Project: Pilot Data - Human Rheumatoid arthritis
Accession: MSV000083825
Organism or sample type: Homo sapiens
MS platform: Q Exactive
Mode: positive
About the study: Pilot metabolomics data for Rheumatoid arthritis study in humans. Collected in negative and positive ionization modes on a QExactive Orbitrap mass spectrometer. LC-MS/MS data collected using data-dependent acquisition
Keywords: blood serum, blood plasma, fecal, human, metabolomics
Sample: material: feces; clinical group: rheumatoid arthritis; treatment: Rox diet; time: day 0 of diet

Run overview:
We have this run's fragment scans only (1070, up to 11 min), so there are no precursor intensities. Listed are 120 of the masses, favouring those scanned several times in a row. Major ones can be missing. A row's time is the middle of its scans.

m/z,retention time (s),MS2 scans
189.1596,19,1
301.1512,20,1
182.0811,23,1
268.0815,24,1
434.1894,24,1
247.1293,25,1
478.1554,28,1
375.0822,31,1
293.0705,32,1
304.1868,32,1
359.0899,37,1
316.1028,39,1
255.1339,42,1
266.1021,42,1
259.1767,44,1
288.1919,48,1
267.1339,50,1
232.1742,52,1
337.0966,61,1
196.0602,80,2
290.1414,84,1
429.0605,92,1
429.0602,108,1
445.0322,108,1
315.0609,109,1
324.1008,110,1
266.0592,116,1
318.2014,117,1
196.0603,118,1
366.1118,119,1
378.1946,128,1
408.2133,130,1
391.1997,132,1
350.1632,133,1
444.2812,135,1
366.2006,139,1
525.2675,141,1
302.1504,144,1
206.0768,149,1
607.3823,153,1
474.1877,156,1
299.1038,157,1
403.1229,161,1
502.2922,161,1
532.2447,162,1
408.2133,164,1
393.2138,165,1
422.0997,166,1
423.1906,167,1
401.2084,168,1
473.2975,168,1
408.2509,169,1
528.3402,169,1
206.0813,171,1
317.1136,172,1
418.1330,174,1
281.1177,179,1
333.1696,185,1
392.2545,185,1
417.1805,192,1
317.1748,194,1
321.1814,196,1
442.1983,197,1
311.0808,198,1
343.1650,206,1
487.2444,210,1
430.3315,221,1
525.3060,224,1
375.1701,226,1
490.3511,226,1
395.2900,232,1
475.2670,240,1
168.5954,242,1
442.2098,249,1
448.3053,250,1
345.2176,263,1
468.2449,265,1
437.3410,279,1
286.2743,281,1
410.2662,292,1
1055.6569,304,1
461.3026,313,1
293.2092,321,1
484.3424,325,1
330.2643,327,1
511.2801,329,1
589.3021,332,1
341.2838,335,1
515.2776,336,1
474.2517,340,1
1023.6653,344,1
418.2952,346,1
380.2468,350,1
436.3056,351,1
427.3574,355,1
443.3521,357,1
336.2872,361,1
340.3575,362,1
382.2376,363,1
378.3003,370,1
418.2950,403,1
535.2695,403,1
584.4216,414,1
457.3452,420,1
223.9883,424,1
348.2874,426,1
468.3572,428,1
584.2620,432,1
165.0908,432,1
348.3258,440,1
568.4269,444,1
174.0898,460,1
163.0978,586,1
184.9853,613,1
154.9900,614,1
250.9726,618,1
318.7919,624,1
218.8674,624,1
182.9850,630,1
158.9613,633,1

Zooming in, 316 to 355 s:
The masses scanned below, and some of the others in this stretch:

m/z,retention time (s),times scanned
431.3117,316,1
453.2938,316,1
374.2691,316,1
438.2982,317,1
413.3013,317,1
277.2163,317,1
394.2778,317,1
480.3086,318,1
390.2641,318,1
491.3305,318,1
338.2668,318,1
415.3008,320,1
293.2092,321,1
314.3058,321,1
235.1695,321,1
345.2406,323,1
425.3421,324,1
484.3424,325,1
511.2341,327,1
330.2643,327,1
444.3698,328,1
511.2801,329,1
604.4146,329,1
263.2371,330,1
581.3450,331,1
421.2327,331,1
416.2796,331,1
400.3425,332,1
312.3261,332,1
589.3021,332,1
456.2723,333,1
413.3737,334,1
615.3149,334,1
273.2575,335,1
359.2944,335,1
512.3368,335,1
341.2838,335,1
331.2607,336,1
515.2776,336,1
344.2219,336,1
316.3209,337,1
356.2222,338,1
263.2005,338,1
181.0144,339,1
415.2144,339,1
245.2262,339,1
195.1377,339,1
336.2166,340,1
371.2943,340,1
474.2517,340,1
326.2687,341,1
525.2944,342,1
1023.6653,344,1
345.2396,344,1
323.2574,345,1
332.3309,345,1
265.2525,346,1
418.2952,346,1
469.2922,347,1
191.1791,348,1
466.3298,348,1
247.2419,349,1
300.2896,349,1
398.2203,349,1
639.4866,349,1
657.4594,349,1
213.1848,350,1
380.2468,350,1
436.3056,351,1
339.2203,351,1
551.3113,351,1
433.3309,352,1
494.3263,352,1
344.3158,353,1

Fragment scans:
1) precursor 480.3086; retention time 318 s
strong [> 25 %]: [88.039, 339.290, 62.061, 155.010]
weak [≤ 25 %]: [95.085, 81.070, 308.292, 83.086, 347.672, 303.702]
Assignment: [M+H]+ of LPE 18:1, C23H46NO7P (rule-based lipid annotation). The chain is known only by its carbons and double bonds.
Annotated peaks:
m/z 339.290 C21H39O3+
m/z 155.010 C3H8O5P+
m/z 95.085 C7H11+
m/z 88.039 C3H6NO2+
m/z 83.086 C6H11+
m/z 81.070 C6H9+
m/z 62.061 C2H8NO+

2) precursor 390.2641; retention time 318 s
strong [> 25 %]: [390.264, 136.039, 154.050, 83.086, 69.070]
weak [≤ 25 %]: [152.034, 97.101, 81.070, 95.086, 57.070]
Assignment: Ion C23H36NO4+, likely [M+H]+ of C23H35NO4; structure open. Class: Benzene and substituted derivatives.
Annotated peaks:
m/z 390.264 C23H36NO4+ (precursor)
m/z 154.050 C7H8NO3+
m/z 152.034 C7H6NO3+
m/z 136.039 C7H6NO2+
m/z 97.101 C7H13+
m/z 95.086 C7H11+
m/z 83.086 C6H11+
m/z 81.070 C6H9+
m/z 69.070 C5H9+
m/z 57.070 C4H9+

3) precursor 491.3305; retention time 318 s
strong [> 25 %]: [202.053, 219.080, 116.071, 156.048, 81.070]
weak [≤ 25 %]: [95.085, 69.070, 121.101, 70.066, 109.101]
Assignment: Small ions: 121.101 C9H13+, 116.071 C5H10NO2+, 109.101 C8H13+, 95.085 C7H11+, 81.070 C6H9+, 70.066 C4H8N+, 69.070 C5H9+. Candidate ion formulas, none certain: C28H47N2O3S+ 0.33.

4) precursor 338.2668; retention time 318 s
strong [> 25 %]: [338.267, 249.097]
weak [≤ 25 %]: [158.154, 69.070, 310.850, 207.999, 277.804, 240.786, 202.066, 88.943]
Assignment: Composition C18H37NNaO3+; not identified further. This ion alone may not settle the call.

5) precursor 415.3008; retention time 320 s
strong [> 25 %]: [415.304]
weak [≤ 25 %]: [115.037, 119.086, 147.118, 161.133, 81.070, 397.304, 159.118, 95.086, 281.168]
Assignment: Small ions: 119.086 C9H11+, 95.086 C7H11+, 81.070 C6H9+.

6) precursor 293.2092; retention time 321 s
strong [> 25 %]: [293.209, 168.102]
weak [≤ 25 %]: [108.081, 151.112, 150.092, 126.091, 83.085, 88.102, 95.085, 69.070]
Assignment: Small ions: 95.085 C7H11+, 83.085 C6H11+, 69.070 C5H9+.

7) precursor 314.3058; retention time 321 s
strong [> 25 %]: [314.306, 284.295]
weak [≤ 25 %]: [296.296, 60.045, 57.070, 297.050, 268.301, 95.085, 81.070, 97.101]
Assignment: Composition C19H40NO2+; not identified further.
Ranked candidates for C19H39NO2 [M+H]+:
10% 2-amino-1-hydroxynonadecan-3-one, CCCCCCCCCCCCCCCCC(=O)C(N)CO
90% something else
Annotated peaks:
m/z 314.306 C19H40NO2+ (precursor)
m/z 296.296 C19H38NO+ (loss of H2O)
m/z 284.295 C18H38NO+ (loss of CH2O)
m/z 268.301 C18H38N+ (loss of CH2O2)
m/z 97.101 C7H13+
m/z 95.085 C7H11+
m/z 81.070 C6H9+
m/z 60.045 C2H6NO+
m/z 57.070 C4H9+

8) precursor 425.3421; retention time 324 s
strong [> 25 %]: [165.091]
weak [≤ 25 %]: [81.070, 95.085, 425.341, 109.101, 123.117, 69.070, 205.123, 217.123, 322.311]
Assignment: [M+H]+ of C29H44O2; best candidate, uncertain: alpha-Tocotrienol, CC(C)=CCCC(C)=CCCC(C)=CCCC1(C)CCc2c(C)c(O)c(C)c(C)c2O1.
Ranked candidates for C29H44O2 [M+H]+:
64% alpha-Tocotrienol, CC(C)=CCCC(C)=CCCC(C)=CCCC1(C)CCc2c(C)c(O)c(C)c(C)c2O1
3% C=CC(=C(C)CCC=C(C)CCCC(C)C)C1(C)CCc2c(C)c(O)c(C)c(C)c2O1
33% something else
Annotated peaks:
m/z 425.341 C29H45O2+ (precursor)
m/z 217.123 C14H17O2+
m/z 205.123 C13H17O2+
m/z 165.091 C10H13O2+
m/z 123.117 C9H15+
m/z 109.101 C8H13+
m/z 95.085 C7H11+
m/z 81.070 C6H9+
m/z 69.070 C5H9+

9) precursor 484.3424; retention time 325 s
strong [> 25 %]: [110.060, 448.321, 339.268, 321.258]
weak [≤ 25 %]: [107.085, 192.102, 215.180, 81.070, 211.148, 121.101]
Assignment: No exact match. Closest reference: Phe-HDCA, CC(CCC(=O)NC(Cc1ccccc1)C(=O)O)C1CCC2C3CC(O)C4CC(O)CCC4(C)C3CCC12C ([M+H]+ 540.3684), shifted by -56.0262 (-C3H4O). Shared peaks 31, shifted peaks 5. Likely C30H45NO4, observed as [M+H]+. Treat the relationship as a lead only.
Annotated peaks:
m/z 448.321 C30H42NO2+ (loss of 2 H2O)
m/z 339.268 C24H35O+
m/z 321.258 C24H33+
m/z 215.180 C16H23+
m/z 211.148 C16H19+
m/z 192.102 C11H14NO2+
m/z 121.101 C9H13+
m/z 110.060 C6H8NO+
m/z 107.085 C8H11+
m/z 81.070 C6H9+

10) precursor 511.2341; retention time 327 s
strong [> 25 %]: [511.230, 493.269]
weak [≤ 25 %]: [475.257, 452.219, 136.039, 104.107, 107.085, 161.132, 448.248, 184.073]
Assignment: Precursor loses HCl to 475.257. Small ions: 161.132 C12H17+, 136.039 C7H6NO2+, 107.085 C8H11+, 104.107 C5H14NO+.

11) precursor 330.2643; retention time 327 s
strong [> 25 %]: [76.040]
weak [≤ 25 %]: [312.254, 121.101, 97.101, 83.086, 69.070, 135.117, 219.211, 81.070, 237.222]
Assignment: [M+H]+ of 3-hydroxyhexadecanoyl glycine (C18H35NO4); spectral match. CCCCCCCCCCCCCC(O)CC(=O)NCC(=O)O The spectrum does not place double bonds or branches.
Annotated peaks:
m/z 312.254 C18H34NO3+ (loss of H2O)
m/z 237.222 C16H29O+ (loss of C2H7NO3)
m/z 219.211 C16H27+
m/z 135.117 C10H15+
m/z 121.101 C9H13+
m/z 97.101 C7H13+
m/z 83.086 C6H11+
m/z 81.070 C6H9+
m/z 76.040 C2H6NO2+
m/z 69.070 C5H9+

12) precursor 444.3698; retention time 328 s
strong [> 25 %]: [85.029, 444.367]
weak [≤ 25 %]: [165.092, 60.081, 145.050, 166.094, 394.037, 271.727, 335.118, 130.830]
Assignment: Level 3: CAR 18:0;O | C25H49NO5 | [M+H]+.
Annotated peaks:
m/z 444.367 C25H50NO5+ (precursor)
m/z 165.092 C10H13O2+
m/z 145.050 C6H9O4+
m/z 85.029 C4H5O2+
m/z 60.081 C3H10N+

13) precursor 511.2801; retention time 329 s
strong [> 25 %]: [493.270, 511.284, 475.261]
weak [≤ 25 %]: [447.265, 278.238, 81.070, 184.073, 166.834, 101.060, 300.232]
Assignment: Ion C29H39N2O6+, likely [M+H]+ of C29H38N2O6; structure open.
Ranked candidates for C29H38N2O6 [M+H]+:
44% Maltophilin, CCC1CC2CC3C4CC=CC(=O)NCCC(O)C5NC(=O)C(=C(O)C=CC4CC(=O)C3C2C1C)C5=O
17% 10-epi-FI-2, CCC1CC2CC3C4CC=CC(=O)NCCCC5NC(=O)C(=C(O)C=CC4CC(=O)C3C2(O)C1C)C5=O
10% Combamide B, CC(O)C1(O)CC2CC3C=CC=CC(=O)NCCCC4NC(=O)C(=C(O)C=CC=CCC3C2C1C)C4=O
4% CCC1CC2CC3C4C=CC5C(O)=NCCC(O)C6N=C(O)C(=C6O)C(=O)C5C=CC4C(O)C3C2C1C
25% something else
Annotated peaks:
m/z 511.284 C29H39N2O6+ (precursor)
m/z 493.270 C29H37N2O5+ (loss of H2O)
m/z 475.261 C29H35N2O4+ (loss of 2 H2O)
m/z 447.265 C28H35N2O3+ (loss of CH2O2 + H2O)
m/z 300.232 C20H30NO+
m/z 101.060 C5H9O2+
m/z 81.070 C6H9+

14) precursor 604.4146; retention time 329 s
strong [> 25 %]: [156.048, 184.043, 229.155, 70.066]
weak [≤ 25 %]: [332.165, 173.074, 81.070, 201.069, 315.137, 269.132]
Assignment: Small ions: 81.070 C6H9+, 70.066 C4H8N+. Often a marker: 70.066 (proline immonium); isomers are possible.

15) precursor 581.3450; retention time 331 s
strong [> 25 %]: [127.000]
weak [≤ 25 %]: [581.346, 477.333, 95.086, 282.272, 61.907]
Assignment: Ion formula probably C33H50NaO7+.
Ranked candidates for C33H50O7 [M+Na]+:
22% CC(CC=CC(C)(C)O)C1CCC2(C)C3C(O)C=C4C(CCC(OC(=O)CC(=O)O)C4(C)C)C3(C=O)CCC12C
4% CC(C)=CC(O)CC(C)C1CCC2(C)C3C(O)C=C4C(CCC(OC(=O)CC(=O)O)C4(C)C)C3(C=O)CCC12C
74% something else
Annotated peaks:
m/z 581.346 C33H50NaO7+ (precursor)
m/z 477.333 C30H46NaO3+
m/z 127.000 C3H4NaO4+
m/z 95.086 C7H11+

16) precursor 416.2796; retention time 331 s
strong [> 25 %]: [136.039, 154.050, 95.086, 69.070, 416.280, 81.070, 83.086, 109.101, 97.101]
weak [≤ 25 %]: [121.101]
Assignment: Ion C25H38NO4+, likely [M+H]+ of C25H37NO4; structure open.
Annotated peaks:
m/z 416.280 C25H38NO4+ (precursor)
m/z 154.050 C7H8NO3+
m/z 136.039 C7H6NO2+
m/z 121.101 C9H13+
m/z 109.101 C8H13+
m/z 97.101 C7H13+
m/z 95.086 C7H11+
m/z 83.086 C6H11+
m/z 81.070 C6H9+
m/z 69.070 C5H9+

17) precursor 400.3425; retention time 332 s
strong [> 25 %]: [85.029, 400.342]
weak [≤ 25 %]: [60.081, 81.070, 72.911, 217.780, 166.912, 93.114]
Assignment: Composition C23H46NO4+; not identified further.
Annotated peaks:
m/z 400.342 C23H46NO4+ (precursor)
m/z 85.029 C4H5O2+
m/z 81.070 C6H9+
m/z 60.081 C3H10N+

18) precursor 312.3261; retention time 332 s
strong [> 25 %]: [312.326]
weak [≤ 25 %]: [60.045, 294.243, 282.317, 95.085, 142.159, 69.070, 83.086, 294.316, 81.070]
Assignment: Composition C20H42NO+; not identified further.
Annotated peaks:
m/z 312.326 C20H42NO+ (precursor)
m/z 294.316 C20H40N+ (loss of H2O)
m/z 282.317 C19H40N+ (loss of CH2O)
m/z 142.159 C9H20N+
m/z 95.085 C7H11+
m/z 83.086 C6H11+
m/z 81.070 C6H9+
m/z 69.070 C5H9+
m/z 60.045 C2H6NO+

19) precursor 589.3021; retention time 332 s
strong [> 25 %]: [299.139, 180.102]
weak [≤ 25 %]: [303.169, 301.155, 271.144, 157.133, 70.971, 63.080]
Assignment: Composition C33H41N4O6+; not identified further. Class: Tetrapyrroles and derivatives.
Annotated peaks:
m/z 303.169 C17H23N2O3+
m/z 301.155 C17H21N2O3+
m/z 299.139 C17H19N2O3+
m/z 271.144 C16H19N2O2+
m/z 180.102 C10H14NO2+
m/z 157.133 C8H17N2O+

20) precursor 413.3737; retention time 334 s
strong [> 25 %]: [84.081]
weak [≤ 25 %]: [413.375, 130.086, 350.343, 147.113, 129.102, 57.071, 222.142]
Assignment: C24H48N2O3, seen as [M+H]+. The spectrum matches Lys-C18:0, CCCCCCCCCCCCCCCCCC(=O)NC(CCCCN)C(=O)O (MSI level 2). Chain, branch and double-bond positions are not determined.
Annotated peaks:
m/z 413.375 C24H49N2O3+ (precursor)
m/z 147.113 C6H15N2O2+
m/z 130.086 C6H12NO2+
m/z 129.102 C6H13N2O+
m/z 84.081 C5H10N+
m/z 57.071 C4H9+

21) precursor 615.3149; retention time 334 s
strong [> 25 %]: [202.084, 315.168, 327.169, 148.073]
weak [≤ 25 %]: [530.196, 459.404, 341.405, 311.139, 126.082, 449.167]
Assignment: Ion C33H44N4NaO6+, likely [M+Na]+ of C33H44N4O6; structure open. Class: Tetrapyrroles and derivatives.
Ranked candidates for C33H44N4O6 [M+Na]+:
14% C=CC1=C(C)C(Cc2[nH]c(CC3=C(CCC(=O)O)C(C)C(=CC4NC(=O)C(C)C4CC)N3)c(CCC(=O)O)c2C)NC1=O
86% something else
Annotated peaks:
m/z 449.167 C23H26N2NaO6+
m/z 327.169 C17H24N2NaO3+
m/z 315.168 C16H24N2NaO3+
m/z 311.139 C18H19N2O3+
m/z 202.084 C10H13NNaO2+
m/z 148.073 C7H11NNaO+

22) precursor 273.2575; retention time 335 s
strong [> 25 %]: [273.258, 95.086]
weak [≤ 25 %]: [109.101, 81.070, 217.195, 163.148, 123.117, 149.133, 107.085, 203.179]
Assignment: Composition C20H33+; not identified further.
Annotated peaks:
m/z 273.258 C20H33+ (precursor)
m/z 217.195 C16H25+ (loss of C4H8)
m/z 203.179 C15H23+ (loss of C5H10)
m/z 163.148 C12H19+
m/z 149.133 C11H17+
m/z 123.117 C9H15+
m/z 109.101 C8H13+
m/z 107.085 C8H11+
m/z 95.086 C7H11+
m/z 81.070 C6H9+

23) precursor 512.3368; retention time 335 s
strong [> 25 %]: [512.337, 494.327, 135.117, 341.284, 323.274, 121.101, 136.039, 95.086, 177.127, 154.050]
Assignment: Composition C31H46NO5+; not identified further. Class: Steroids and steroid derivatives.
Annotated peaks:
m/z 512.337 C31H46NO5+ (precursor)
m/z 494.327 C31H44NO4+ (loss of H2O)
m/z 341.284 C24H37O+
m/z 323.274 C24H35+
m/z 177.127 C12H17O+
m/z 154.050 C7H8NO3+
m/z 136.039 C7H6NO2+
m/z 135.117 C10H15+
m/z 121.101 C9H13+
m/z 95.086 C7H11+

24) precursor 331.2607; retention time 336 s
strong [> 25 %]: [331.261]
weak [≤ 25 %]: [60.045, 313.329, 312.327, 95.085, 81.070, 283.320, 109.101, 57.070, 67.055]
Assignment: Small ions: 109.101 C8H13+, 95.085 C7H11+, 81.070 C6H9+, 67.055 C5H7+, 60.045 C2H6NO+, 57.070 C4H9+.

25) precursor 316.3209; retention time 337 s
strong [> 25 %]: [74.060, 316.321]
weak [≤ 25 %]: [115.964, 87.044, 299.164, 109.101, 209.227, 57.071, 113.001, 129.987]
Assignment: Ion formula probably C19H42NO2+.
Annotated peaks:
m/z 316.321 C19H42NO2+ (precursor)
m/z 87.044 C4H7O2+
m/z 74.060 C3H8NO+

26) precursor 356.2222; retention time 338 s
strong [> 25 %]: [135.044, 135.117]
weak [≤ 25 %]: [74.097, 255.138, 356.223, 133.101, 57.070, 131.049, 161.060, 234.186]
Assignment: Composition C22H30NO3+; not identified further.
Annotated peaks:
m/z 356.223 C22H30NO3+ (precursor)
m/z 255.138 C17H19O2+
m/z 234.186 C15H24NO+
m/z 161.060 C10H9O2+
m/z 135.117 C10H15+
m/z 135.044 C8H7O2+
m/z 133.101 C10H13+
m/z 131.049 C9H7O+
m/z 74.097 C4H12N+
m/z 57.070 C4H9+

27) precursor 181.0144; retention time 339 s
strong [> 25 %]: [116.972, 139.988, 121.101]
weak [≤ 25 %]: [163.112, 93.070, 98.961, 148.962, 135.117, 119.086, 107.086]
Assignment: Likely inorganic or metal-containing ion.

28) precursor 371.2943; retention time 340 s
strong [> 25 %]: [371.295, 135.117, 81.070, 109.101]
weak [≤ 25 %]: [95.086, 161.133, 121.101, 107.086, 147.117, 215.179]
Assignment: Composition C25H39O2+; not identified further.
Annotated peaks:
m/z 371.295 C25H39O2+ (precursor)
m/z 215.179 C16H23+
m/z 161.133 C12H17+
m/z 147.117 C11H15+
m/z 135.117 C10H15+
m/z 121.101 C9H13+
m/z 109.101 C8H13+
m/z 107.086 C8H11+
m/z 95.086 C7H11+
m/z 81.070 C6H9+

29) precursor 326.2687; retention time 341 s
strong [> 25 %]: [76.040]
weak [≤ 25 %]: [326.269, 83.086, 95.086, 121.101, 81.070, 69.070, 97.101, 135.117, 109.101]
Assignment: Probably FA 17:1 amide of glycine, C19H35NO3, as [M+H]+.
Annotated peaks:
m/z 326.269 C19H36NO3+ (precursor)
m/z 135.117 C10H15+
m/z 121.101 C9H13+
m/z 109.101 C8H13+
m/z 97.101 C7H13+
m/z 95.086 C7H11+
m/z 83.086 C6H11+
m/z 81.070 C6H9+
m/z 76.040 C2H6NO2+
m/z 69.070 C5H9+

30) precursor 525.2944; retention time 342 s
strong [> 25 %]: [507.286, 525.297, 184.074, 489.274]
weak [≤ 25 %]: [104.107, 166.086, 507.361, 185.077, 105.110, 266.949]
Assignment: Precursor loses 2 H2O to 489.274. Candidate ion formulas, none certain: C30H41N2O6+ 0.54. Assuming C30H41N2O6+: peaks explained: 507.286 C30H39N2O5+, 489.274 C30H37N2O4+, 166.086 C9H12NO2+, 104.107 C5H14NO+.

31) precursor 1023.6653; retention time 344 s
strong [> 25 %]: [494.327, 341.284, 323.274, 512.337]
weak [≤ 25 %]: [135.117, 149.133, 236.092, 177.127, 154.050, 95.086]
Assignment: Composition C62H91N2O10+; not identified further.
Annotated peaks:
m/z 512.337 C31H46NO5+
m/z 494.327 C31H44NO4+
m/z 341.284 C24H37O+
m/z 323.274 C24H35+
m/z 236.092 C12H14NO4+
m/z 177.127 C12H17O+
m/z 154.050 C7H8NO3+
m/z 149.133 C11H17+
m/z 135.117 C10H15+
m/z 95.086 C7H11+

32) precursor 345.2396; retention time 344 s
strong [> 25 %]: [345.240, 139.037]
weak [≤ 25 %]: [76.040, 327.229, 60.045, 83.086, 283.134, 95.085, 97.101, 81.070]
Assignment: Composition C20H34NaO3+; not identified further. This ion alone may not settle the call.
Annotated peaks:
m/z 345.240 C20H34NaO3+ (precursor)
m/z 327.229 C20H32NaO2+ (loss of H2O)
m/z 139.037 C5H8NaO3+
m/z 97.101 C7H13+
m/z 95.085 C7H11+
m/z 83.086 C6H11+
m/z 81.070 C6H9+

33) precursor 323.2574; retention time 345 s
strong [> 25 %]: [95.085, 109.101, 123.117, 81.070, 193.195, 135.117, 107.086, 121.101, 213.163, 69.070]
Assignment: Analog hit: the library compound | CC(=CCCC(C)C1CCC(C)C12CC=C(C)C(O)C2)CO | [M+H-H2O]+ | delta +34.0055 | +H2O2. (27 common, 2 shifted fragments) Ion formula C20H35O3+. The scaffold is a hypothesis.
Annotated peaks:
m/z 135.117 C10H15+
m/z 123.117 C9H15+
m/z 121.101 C9H13+
m/z 109.101 C8H13+
m/z 107.086 C8H11+
m/z 95.085 C7H11+
m/z 81.070 C6H9+
m/z 69.070 C5H9+

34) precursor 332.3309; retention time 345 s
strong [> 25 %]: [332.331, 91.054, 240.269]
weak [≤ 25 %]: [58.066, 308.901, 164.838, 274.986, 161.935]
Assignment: Composition C23H42N+; not identified further.
Annotated peaks:
m/z 332.331 C23H42N+ (precursor)
m/z 240.269 C16H34N+ (loss of C7H8)
m/z 91.054 C7H7+
m/z 58.066 C3H8N+

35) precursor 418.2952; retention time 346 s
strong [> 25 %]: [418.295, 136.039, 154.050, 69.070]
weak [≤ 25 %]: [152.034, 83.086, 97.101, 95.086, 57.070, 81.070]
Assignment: Composition C25H40NO4+; not identified further.
Annotated peaks:
m/z 418.295 C25H40NO4+ (precursor)
m/z 154.050 C7H8NO3+
m/z 152.034 C7H6NO3+
m/z 136.039 C7H6NO2+
m/z 97.101 C7H13+
m/z 95.086 C7H11+
m/z 83.086 C6H11+
m/z 81.070 C6H9+
m/z 69.070 C5H9+
m/z 57.070 C4H9+

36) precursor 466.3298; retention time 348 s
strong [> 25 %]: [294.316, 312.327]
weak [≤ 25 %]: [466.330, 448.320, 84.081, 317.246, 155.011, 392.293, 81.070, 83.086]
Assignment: Ion C23H49NO6P+, likely [M+H]+ of C23H48NO6P; structure open.
Annotated peaks:
m/z 466.330 C23H49NO6P+ (precursor)
m/z 448.320 C23H47NO5P+ (loss of H2O)
m/z 392.293 C20H43NO4P+ (loss of C3H6O2)
m/z 312.327 C20H42NO+
m/z 294.316 C20H40N+
m/z 155.011 C3H8O5P+
m/z 84.081 C5H10N+

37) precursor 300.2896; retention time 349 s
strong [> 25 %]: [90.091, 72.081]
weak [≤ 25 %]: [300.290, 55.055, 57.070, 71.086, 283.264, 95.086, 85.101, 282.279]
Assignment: Ion C18H38NO2+, likely [M+H]+ of C18H37NO2; structure open.
Annotated peaks:
m/z 300.290 C18H38NO2+ (precursor)
m/z 90.091 C4H12NO+
m/z 72.081 C4H10N+

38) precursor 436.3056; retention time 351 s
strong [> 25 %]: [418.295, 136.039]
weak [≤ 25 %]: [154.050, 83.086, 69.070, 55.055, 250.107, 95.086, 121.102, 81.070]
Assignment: Ion C25H42NO5+, likely [M+H]+ of C25H41NO5; structure open.
Ranked candidates for C25H41NO5 [M+H]+:
7% CCCCCCC(O)CCCCCCCCCCC(=O)Nc1ccc(O)c(C(=O)O)c1 (in silico)
3% CCCCCCCCCCCCC(O)CCCCC(=O)Nc1ccc(O)c(C(=O)O)c1 (in silico)
90% something else
Annotated peaks:
m/z 418.295 C25H40NO4+ (loss of H2O)
m/z 250.107 C13H16NO4+
m/z 154.050 C7H8NO3+
m/z 136.039 C7H6NO2+
m/z 121.102 C9H13+
m/z 95.086 C7H11+
m/z 83.086 C6H11+
m/z 81.070 C6H9+
m/z 69.070 C5H9+
m/z 55.055 C4H7+

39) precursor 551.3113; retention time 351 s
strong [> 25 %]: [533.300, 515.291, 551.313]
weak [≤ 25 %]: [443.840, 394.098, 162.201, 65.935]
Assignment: Ion formula probably C32H43N2O6+.
Annotated peaks:
m/z 551.313 C32H43N2O6+ (precursor)
m/z 533.300 C32H41N2O5+ (loss of H2O)
m/z 515.291 C32H39N2O4+ (loss of 2 H2O)

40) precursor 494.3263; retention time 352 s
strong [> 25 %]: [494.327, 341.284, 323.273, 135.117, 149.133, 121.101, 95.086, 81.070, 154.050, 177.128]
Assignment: Level 3: related to the [M+H]+ ion of a known compound, CC(CCC(=O)O)C1CCC2C3CCC4CC(Nc5cc(C(=O)O)ccc5O)CCC4(C)C3CCC12C, with -H2O (-18.0106 Da). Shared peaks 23, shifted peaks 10. Ion formula C31H44NO4+. Likely change: water lost: an anhydro form, or an in-source dehydration ion of the same compound. Treat the relationship as a lead only.
Annotated peaks:
m/z 494.327 C31H44NO4+ (precursor)
m/z 341.284 C24H37O+
m/z 323.273 C24H35+
m/z 177.128 C12H17O+
m/z 154.050 C7H8NO3+
m/z 149.133 C11H17+
m/z 135.117 C10H15+
m/z 121.101 C9H13+
m/z 95.086 C7H11+
m/z 81.070 C6H9+

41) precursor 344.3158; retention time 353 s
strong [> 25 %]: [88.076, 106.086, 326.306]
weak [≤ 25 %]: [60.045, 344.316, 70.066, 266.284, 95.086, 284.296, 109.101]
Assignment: Ion C20H42NO3+, likely [M+H]+ of C20H41NO3; structure open.
Ranked candidates for C20H41NO3 [M+H]+:
28% N,N-bis(2-hydroxyethyl)hexadecanamide, CCCCCCCCCCCCCCCC(=O)N(CCO)CCO
72% something else
Annotated peaks:
m/z 344.316 C20H42NO3+ (precursor)
m/z 326.306 C20H40NO2+ (loss of H2O)
m/z 266.284 C18H36N+ (loss of C2H6O3)
m/z 109.101 C8H13+
m/z 106.086 C4H12NO2+
m/z 95.086 C7H11+
m/z 88.076 C4H10NO+
m/z 70.066 C4H8N+
m/z 60.045 C2H6NO+

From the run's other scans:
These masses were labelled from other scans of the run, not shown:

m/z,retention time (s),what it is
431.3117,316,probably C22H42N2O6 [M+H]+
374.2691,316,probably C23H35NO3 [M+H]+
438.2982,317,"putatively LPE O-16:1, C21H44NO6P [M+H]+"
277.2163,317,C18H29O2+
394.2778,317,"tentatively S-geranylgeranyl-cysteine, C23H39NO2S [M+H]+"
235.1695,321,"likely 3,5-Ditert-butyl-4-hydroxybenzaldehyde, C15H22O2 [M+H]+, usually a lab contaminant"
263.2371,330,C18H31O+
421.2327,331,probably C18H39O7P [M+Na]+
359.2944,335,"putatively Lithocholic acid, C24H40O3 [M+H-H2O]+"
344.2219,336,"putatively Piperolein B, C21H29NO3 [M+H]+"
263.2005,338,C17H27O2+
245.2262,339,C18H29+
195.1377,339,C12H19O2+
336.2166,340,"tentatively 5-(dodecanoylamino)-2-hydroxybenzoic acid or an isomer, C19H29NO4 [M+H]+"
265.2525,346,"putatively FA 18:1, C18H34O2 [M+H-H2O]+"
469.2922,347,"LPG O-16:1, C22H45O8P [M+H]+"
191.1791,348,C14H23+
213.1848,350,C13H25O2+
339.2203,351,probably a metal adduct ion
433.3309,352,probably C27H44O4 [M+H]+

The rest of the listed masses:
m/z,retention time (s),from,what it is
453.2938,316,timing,probably [M+Na]+ of the molecule that gives 431.3117 (C22H42N2O6)
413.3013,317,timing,probably [M+H-H2O]+ of the molecule that gives 431.3117 (C22H42N2O6)
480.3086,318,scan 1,"LPE 18:1, C23H46NO7P [M+H]+"
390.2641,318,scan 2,probably C23H35NO4 [M+H]+
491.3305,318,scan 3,unknown
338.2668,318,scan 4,probably C18H37NNaO3+
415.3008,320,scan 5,unknown
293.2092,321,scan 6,unknown
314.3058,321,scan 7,C19H40NO2+
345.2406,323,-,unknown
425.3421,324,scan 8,"tentatively alpha-Tocotrienol, C29H44O2 [M+H]+"
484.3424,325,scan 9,probably C30H45NO4 [M+H]+
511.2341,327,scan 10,unknown
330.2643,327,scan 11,"putatively 3-hydroxyhexadecanoyl glycine or an isomer, C18H35NO4 [M+H]+"
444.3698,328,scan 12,"CAR 18:0;O, C25H49NO5 [M+H]+"
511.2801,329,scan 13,probably C29H38N2O6 [M+H]+
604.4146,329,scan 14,unknown
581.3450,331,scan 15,tentatively C33H50NaO7+
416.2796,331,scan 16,probably C25H37NO4 [M+H]+
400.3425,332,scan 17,C23H46NO4+
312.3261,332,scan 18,C20H42NO+
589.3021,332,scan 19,C33H41N4O6+
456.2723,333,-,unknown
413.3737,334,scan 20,"putatively Lys-C18:0 or an isomer, C24H48N2O3 [M+H]+"
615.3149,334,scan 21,probably C33H44N4O6 [M+Na]+
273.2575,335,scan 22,C20H33+
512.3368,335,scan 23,C31H46NO5+
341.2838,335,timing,probably [M+H-2H2O]+ of the molecule that gives 359.2944 (putatively Lithocholic acid)
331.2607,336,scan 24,unknown
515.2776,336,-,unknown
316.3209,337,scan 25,tentatively C19H42NO2+
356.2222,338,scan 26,C22H30NO3+
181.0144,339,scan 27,probably an inorganic or metal-containing ion
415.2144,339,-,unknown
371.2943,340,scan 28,C25H39O2+
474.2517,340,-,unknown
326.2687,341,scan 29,"likely FA 17:1 amide of glycine, C19H35NO3 [M+H]+"
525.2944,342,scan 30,unknown
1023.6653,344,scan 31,C62H91N2O10+
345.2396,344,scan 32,probably C20H34NaO3+
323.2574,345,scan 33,C20H35O3+
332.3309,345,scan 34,C23H42N+
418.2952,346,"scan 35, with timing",probably [M+H-H2O]+ of the molecule that gives 436.3056 (C25H41NO5)
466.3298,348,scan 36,probably C23H48NO6P [M+H]+
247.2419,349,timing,probably [M+H-2H2O]+ of the molecule that gives 265.2525 (putatively FA 18:1)
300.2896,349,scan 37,probably C18H37NO2 [M+H]+
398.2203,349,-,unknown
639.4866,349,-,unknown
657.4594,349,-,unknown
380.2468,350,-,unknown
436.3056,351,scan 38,probably C25H41NO5 [M+H]+
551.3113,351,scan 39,tentatively C32H43N2O6+
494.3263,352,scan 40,C31H44NO4+
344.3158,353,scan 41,probably C20H41NO3 [M+H]+

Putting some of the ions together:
- At 316 s, 3 masses probably come from one molecule, C22H42N2O6: 431.3117 [M+H]+, 453.2938 [M+Na]+ and 413.3013 [M+H-H2O]+.
- At 335 s, 2 masses probably come from one molecule, putatively Lithocholic acid (C24H40O3): 359.2944 [M+H-H2O]+ and 341.2838 [M+H-2H2O]+.
- At 346 s, 2 masses probably come from one molecule, putatively FA 18:1 (C18H34O2): 265.2525 [M+H-H2O]+ and 247.2419 [M+H-2H2O]+.
- At 351 s, 2 masses probably come from one molecule, C25H41NO5: 436.3056 [M+H]+ and 418.2952 [M+H-H2O]+.